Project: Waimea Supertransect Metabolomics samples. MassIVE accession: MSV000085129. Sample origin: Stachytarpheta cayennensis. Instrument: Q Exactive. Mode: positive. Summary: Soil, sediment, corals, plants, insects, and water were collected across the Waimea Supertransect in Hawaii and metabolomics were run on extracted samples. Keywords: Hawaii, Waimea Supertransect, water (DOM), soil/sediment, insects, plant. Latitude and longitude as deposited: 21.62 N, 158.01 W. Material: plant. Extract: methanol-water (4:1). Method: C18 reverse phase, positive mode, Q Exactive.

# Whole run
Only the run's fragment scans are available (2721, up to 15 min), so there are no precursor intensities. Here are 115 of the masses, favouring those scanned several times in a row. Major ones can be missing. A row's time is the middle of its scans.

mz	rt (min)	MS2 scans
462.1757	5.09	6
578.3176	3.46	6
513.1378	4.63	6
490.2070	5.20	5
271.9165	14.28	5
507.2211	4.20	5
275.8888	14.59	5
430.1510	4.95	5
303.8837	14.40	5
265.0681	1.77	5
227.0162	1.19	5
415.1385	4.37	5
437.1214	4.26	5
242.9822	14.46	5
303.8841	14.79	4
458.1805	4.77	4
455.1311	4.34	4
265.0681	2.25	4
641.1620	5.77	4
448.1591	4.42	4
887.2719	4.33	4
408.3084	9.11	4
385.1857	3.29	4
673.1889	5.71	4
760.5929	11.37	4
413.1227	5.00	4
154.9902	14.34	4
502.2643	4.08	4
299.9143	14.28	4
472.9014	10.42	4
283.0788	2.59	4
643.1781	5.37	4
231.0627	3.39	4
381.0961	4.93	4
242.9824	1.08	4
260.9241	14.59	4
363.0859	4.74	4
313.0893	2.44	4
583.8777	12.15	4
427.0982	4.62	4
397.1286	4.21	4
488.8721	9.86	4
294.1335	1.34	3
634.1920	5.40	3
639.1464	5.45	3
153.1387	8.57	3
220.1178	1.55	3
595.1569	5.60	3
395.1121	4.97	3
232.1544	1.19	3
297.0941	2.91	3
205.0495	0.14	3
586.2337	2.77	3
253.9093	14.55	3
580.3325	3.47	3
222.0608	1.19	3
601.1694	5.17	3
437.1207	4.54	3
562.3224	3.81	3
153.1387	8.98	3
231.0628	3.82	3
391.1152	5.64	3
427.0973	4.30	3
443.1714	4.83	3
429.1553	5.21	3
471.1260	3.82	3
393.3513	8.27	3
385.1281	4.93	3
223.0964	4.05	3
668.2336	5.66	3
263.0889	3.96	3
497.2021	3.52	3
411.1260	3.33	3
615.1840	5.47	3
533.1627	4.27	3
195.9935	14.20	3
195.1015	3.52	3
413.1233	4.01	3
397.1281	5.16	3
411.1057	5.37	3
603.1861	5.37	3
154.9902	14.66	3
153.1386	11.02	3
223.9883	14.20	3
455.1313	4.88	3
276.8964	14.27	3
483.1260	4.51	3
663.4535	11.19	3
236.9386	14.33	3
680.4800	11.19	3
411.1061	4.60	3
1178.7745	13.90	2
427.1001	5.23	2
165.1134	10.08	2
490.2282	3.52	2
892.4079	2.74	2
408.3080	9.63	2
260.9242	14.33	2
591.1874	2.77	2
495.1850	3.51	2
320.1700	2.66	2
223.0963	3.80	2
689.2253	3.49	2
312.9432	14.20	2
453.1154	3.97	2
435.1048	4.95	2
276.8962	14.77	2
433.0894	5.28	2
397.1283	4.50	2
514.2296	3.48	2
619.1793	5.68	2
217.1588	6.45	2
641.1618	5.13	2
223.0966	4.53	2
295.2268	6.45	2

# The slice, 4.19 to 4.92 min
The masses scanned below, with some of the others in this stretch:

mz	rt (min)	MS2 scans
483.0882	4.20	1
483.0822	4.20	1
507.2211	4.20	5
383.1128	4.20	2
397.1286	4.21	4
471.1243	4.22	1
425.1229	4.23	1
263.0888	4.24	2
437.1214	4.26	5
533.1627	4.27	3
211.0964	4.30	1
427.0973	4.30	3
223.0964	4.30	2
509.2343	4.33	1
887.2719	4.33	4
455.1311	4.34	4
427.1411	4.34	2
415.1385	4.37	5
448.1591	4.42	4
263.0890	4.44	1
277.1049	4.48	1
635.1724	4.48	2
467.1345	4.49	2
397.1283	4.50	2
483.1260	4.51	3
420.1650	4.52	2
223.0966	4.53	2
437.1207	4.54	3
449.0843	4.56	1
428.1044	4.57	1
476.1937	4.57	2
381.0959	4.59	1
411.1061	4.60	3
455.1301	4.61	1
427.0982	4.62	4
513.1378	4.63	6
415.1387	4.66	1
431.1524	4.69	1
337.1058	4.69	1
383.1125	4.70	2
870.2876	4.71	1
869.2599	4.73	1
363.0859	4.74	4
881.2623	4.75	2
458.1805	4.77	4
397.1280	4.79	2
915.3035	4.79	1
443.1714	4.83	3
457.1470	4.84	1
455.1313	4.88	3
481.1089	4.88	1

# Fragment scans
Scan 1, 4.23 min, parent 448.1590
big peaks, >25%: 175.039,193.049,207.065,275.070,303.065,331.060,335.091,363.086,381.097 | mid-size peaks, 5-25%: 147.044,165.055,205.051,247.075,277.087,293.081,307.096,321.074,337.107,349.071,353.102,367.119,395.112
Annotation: Unknown.

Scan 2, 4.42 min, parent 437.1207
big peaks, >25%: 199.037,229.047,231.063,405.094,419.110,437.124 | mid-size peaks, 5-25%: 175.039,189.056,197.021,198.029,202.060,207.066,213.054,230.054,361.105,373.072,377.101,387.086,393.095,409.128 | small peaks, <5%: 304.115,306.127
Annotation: Ion C22H22NaO8+, likely [M+Na]+ of C22H22O8; structure open.
Peaks: 437.124 C22H22NaO8+ precursor | 419.110 C22H20NaO7+ loss of H2O | 409.128 C21H22NaO7+ loss of CO | 405.094 C21H18NaO7+ loss of CH4O | 393.095 C20H18NaO7+ loss of C2H4O | 377.101 C20H18NaO6+ loss of C2H4O2 | 361.105 C20H18NaO5+ loss of C2H4O3 | 231.063 C11H12NaO4+ | 229.047 C11H10NaO4+ | 213.054 C13H9O3+ | 207.066 C11H11O4+ | 199.037 C10H8NaO3+ | 198.029 C10H7NaO3+• | 197.021 C10H6NaO3+ | 189.056 C11H9O3+ | 175.039 C10H7O3+

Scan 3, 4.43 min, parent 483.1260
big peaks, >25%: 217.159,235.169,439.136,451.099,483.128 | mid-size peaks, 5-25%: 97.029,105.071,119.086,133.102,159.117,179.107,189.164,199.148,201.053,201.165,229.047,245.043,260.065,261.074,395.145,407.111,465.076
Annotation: Ion C23H24NaO10+, likely [M+Na]+ of C23H24O10; structure open.
Peaks: 483.128 C23H24NaO10+ precursor | 439.136 C22H24NaO8+ loss of CO2 | 407.111 C21H20NaO7+ loss of C2H4O3 | 261.074 C12H14NaO5+ | 260.065 C12H13NaO5+• | 245.043 C11H10NaO5+ | 217.159 C15H21O+ | 201.165 C15H21+ | 201.053 C10H10NaO3+ | 199.148 C15H19+ | 179.107 C11H15O2+ | 159.117 C12H15+ | 133.102 C10H13+ | 119.086 C9H11+ | 105.071 C8H9+ | 97.029 C5H5O2+

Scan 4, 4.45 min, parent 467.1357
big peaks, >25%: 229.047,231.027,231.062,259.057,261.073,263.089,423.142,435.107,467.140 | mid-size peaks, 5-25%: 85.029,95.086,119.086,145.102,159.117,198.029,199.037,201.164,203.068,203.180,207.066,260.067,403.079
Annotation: Low-mass fragments fit 159.117 C12H15+, 145.102 C11H13+.

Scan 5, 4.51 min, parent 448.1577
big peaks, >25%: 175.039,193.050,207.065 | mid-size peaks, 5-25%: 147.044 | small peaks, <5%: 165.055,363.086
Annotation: Ranked ion formulas (unconfirmed): C20H27NNaO9+ 0.51; C26H26NO4S+ 0.47. Top candidate: [M+Na]+ of C20H27NO9. If C20H27NNaO9+: peaks explained: 207.065 C11H11O4+, 193.050 C10H9O4+, 175.039 C10H7O3+, 147.044 C9H7O2+.

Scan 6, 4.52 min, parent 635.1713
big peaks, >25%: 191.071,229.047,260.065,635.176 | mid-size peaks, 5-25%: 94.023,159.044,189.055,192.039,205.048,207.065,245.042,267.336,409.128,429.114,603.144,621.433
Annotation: Tentative composition C31H32NaO13+.
Peaks: 635.176 C31H32NaO13+ precursor | 429.114 C29H17O4+ | 409.128 C23H21O7+ | 260.065 C12H13NaO5+• | 245.042 C11H10NaO5+ | 229.047 C11H10NaO4+ | 207.065 C11H11O4+ | 205.048 C9H10NaO4+ | 191.071 C11H11O3+ | 189.055 C11H9O3+ | 159.044 C10H7O2+

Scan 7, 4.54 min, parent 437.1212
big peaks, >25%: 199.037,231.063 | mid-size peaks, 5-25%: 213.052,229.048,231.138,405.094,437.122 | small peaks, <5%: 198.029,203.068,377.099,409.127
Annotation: Ion C22H22NaO8+, likely [M+Na]+ of C22H22O8; structure open.
Peaks: 437.122 C22H22NaO8+ precursor | 231.138 C15H19O2+ | 231.063 C11H12NaO4+ | 229.048 C11H10NaO4+ | 213.052 C11H10NaO3+ | 199.037 C10H8NaO3+

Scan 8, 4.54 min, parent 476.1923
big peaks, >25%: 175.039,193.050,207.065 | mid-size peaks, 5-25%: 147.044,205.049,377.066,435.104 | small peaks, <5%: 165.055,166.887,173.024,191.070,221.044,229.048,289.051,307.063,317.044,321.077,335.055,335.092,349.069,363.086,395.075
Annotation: Not annotated.

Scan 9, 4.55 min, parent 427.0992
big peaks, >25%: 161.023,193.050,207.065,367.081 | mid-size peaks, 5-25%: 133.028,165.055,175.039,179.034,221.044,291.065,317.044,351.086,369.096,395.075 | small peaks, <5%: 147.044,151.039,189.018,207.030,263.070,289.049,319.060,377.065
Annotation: Ranked ion formulas (unconfirmed): C20H20NaO9+ 0.29. Precursor loses CH4O to 395.075.

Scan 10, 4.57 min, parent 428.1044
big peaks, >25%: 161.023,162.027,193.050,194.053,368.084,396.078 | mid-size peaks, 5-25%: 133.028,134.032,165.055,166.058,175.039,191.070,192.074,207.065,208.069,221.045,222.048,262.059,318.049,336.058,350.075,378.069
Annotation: Precursor loses C2H4O2 to 368.084.

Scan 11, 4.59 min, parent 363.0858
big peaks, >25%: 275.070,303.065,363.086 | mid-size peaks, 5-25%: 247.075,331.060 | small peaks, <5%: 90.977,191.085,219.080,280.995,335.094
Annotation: Tentative composition C21H15O6+.
Peaks: 363.086 C21H15O6+ precursor | 331.060 C20H11O5+ loss of CH4O | 303.065 C19H11O4+ loss of C2H4O2 | 275.070 C18H11O3+ loss of C3H4O3 | 247.075 C17H11O2+ loss of C4H4O4

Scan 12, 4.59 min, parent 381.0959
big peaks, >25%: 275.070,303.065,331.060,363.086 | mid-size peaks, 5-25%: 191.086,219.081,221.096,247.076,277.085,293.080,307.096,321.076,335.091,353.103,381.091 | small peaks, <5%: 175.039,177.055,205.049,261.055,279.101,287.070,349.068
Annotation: Tentative composition C21H17O7+.
Peaks: 363.086 C21H15O6+ loss of H2O | 353.103 C20H17O6+ loss of CO | 335.091 C20H15O5+ loss of CH2O2 | 331.060 C20H11O5+ | 321.076 C19H13O5+ loss of C2H4O2 | 303.065 C19H11O4+ loss of C2H6O3 | 275.070 C18H11O3+ loss of C3H6O4 | 247.076 C17H11O2+ loss of C4H6O5 | 221.096 C16H13O+ loss of C5H4O6 | 219.081 C16H11O+ loss of C5H6O6 | 191.086 C15H11+ loss of C6H6O7

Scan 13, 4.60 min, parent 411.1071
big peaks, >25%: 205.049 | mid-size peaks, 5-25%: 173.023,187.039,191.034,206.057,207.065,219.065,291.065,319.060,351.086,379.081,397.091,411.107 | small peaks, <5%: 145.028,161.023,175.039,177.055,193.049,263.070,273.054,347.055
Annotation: Tentative composition C22H19O8+.
Peaks: 411.107 C22H19O8+ precursor | 397.091 C21H17O8+ loss of CH2 | 379.081 C21H15O7+ loss of CH4O | 351.086 C20H15O6+ loss of C2H4O2 | 347.055 C20H11O6+ | 319.060 C19H11O5+ loss of C3H8O3 | 291.065 C18H11O4+ loss of C4H8O4 | 263.070 C17H11O3+ loss of C5H8O5 | 219.065 C12H11O4+ loss of C10H8O4 | 207.065 C11H11O4+ | 206.057 C11H10O4+• | 205.049 C11H9O4+ | 191.034 C10H7O4+ | 187.039 C11H7O3+

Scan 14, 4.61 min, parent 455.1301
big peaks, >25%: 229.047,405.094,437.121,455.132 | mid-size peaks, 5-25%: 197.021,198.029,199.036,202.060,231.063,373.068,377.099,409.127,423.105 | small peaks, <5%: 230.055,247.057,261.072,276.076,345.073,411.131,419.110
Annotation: Tentative composition C22H24NaO9+.
Peaks: 455.132 C22H24NaO9+ precursor | 437.121 C22H22NaO8+ loss of H2O | 423.105 C21H20NaO8+ loss of CH4O | 409.127 C21H22NaO7+ loss of CH2O2 | 377.099 C20H18NaO6+ loss of C2H6O3 | 247.057 C11H12NaO5+ | 231.063 C11H12NaO4+ | 229.047 C11H10NaO4+ | 199.036 C10H8NaO3+ | 198.029 C10H7NaO3+• | 197.021 C10H6NaO3+

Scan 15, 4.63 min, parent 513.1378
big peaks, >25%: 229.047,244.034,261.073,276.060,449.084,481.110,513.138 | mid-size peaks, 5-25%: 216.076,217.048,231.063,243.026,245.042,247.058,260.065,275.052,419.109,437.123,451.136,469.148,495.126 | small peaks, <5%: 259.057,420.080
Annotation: Ion C24H26NaO11+, likely [M+Na]+ of C24H26O11; structure open.
Peaks: 513.138 C24H26NaO11+ precursor | 495.126 C24H24NaO10+ loss of H2O | 481.110 C23H22NaO10+ loss of CH4O | 469.148 C23H26NaO9+ loss of CO2 | 276.060 C12H13NaO6+• | 275.052 C12H12NaO6+ | 261.073 C12H14NaO5+ | 260.065 C12H13NaO5+• | 247.058 C11H12NaO5+ | 245.042 C11H10NaO5+ | 244.034 C11H9NaO5+• | 243.026 C11H8NaO5+ | 231.063 C11H12NaO4+ | 229.047 C11H10NaO4+ | 217.048 C10H10NaO4+

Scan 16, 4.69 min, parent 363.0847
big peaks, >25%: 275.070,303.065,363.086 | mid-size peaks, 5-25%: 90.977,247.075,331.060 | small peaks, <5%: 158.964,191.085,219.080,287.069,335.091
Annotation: Tentative composition C21H15O6+.
Peaks: 363.086 C21H15O6+ precursor | 335.091 C20H15O5+ loss of CO | 331.060 C20H11O5+ loss of CH4O | 303.065 C19H11O4+ loss of C2H4O2 | 275.070 C18H11O3+ loss of C3H4O3 | 247.075 C17H11O2+ loss of C4H4O4 | 219.080 C16H11O+ loss of C5H4O5

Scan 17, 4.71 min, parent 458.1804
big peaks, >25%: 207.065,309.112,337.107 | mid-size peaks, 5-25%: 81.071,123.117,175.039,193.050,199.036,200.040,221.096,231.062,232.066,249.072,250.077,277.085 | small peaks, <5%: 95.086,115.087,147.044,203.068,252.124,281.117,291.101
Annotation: Low-mass fragments fit 123.117 C9H15+, 81.071 C6H9+.

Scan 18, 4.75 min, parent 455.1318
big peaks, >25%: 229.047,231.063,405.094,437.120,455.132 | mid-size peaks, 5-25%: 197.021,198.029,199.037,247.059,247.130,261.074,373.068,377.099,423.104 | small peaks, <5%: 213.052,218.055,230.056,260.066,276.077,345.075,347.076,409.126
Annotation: Tentative composition C22H24NaO9+.
Peaks: 455.132 C22H24NaO9+ precursor | 437.120 C22H22NaO8+ loss of H2O | 347.076 C17H15O8+ loss of C5H9NaO | 261.074 C12H14NaO5+ loss of C10H10O4 | 247.059 C11H12NaO5+ | 231.063 C11H12NaO4+ | 229.047 C11H10NaO4+ | 199.037 C10H8NaO3+ | 198.029 C10H7NaO3+• | 197.021 C10H6NaO3+

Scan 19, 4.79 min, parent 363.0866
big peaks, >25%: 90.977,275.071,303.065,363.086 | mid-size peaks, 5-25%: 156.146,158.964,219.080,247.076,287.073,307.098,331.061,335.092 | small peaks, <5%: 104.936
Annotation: Tentative composition C21H15O6+.
Peaks: 363.086 C21H15O6+ precursor | 335.092 C20H15O5+ loss of CO | 331.061 C20H11O5+ loss of CH4O | 307.098 C19H15O4+ loss of C2O2 | 303.065 C19H11O4+ loss of C2H4O2 | 275.071 C18H11O3+ loss of C3H4O3 | 247.076 C17H11O2+ loss of C4H4O4 | 219.080 C16H11O+ loss of C5H4O5

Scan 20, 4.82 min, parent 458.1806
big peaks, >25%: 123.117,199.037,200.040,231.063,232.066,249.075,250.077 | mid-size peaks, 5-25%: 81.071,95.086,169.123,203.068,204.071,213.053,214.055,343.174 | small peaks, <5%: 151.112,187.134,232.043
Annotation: Tentative composition C24H28NO8+. This scan alone may not settle the call. Much of the strong signal is not assigned to this ion.

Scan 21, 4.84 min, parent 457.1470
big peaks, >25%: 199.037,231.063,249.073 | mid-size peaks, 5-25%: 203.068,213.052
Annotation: Ion C22H26NaO9+, likely [M+Na]+ of C22H26O9; structure open.
Peaks: 249.073 C11H14NaO5+ | 231.063 C11H12NaO4+ | 213.052 C11H10NaO3+ | 203.068 C10H12NaO3+ | 199.037 C10H8NaO3+

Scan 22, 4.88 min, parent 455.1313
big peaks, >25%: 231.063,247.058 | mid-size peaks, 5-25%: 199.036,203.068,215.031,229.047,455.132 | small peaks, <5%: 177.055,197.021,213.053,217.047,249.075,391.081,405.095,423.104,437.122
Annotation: Ion C22H24NaO9+, likely [M+Na]+ of C22H24O9; structure open.
Peaks: 455.132 C22H24NaO9+ precursor | 247.058 C11H12NaO5+ | 231.063 C11H12NaO4+ | 229.047 C11H10NaO4+ | 217.047 C10H10NaO4+ | 215.031 C10H8NaO4+ | 203.068 C10H12NaO3+ | 199.036 C10H8NaO3+

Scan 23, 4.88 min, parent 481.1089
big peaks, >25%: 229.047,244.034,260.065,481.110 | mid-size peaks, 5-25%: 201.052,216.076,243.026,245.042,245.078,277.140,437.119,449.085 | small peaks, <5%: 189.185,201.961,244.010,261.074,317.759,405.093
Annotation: Ion C23H22NaO10+, likely [M+Na]+ of C23H22O10; structure open.
Peaks: 481.110 C23H22NaO10+ precursor | 449.085 C22H18NaO9+ loss of CH4O | 261.074 C12H14NaO5+ | 260.065 C12H13NaO5+• | 245.078 C12H14NaO4+ | 245.042 C11H10NaO5+ | 244.034 C11H9NaO5+• | 229.047 C11H10NaO4+ | 216.076 C11H13NaO3+• | 201.052 C10H10NaO3+

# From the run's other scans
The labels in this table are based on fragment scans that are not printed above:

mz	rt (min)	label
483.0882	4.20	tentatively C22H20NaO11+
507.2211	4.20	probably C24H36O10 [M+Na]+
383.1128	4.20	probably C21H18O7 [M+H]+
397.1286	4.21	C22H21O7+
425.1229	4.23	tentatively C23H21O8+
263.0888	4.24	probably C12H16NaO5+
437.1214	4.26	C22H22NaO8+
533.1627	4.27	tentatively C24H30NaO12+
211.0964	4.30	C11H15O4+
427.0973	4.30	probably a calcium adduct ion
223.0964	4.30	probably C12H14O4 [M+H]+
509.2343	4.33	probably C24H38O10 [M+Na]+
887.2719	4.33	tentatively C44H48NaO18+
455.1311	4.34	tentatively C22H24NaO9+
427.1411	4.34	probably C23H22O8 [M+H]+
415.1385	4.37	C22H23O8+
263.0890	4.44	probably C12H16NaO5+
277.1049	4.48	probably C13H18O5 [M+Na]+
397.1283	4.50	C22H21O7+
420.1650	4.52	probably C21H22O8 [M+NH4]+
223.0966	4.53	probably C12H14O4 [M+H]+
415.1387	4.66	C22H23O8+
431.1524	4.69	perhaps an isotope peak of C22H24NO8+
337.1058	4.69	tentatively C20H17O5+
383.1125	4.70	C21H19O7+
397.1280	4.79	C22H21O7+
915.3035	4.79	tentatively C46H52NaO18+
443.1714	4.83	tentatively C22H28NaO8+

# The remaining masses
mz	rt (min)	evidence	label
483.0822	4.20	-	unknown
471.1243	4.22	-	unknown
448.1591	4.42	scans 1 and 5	unknown
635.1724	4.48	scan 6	tentatively C31H32NaO13+
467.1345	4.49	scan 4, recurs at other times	unknown (perhaps background, or a peak's tail)
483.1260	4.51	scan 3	probably C23H24O10 [M+Na]+
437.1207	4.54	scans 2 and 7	probably C22H22O8 [M+Na]+
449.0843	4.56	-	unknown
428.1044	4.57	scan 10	unknown
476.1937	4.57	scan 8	unknown
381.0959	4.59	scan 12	tentatively C21H17O7+
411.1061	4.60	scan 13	tentatively C22H19O8+
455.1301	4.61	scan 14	tentatively C22H24NaO9+
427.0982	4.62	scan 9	unknown
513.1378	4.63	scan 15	probably C24H26O11 [M+Na]+
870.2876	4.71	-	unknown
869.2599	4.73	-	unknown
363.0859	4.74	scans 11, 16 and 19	tentatively C21H15O6+
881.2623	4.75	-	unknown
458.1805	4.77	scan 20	tentatively C24H28NO8+ (the spectrum may be mixed)
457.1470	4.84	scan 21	probably C22H26O9 [M+Na]+
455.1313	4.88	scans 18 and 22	probably C22H24O9 [M+Na]+
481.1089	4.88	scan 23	probably C23H22O10 [M+Na]+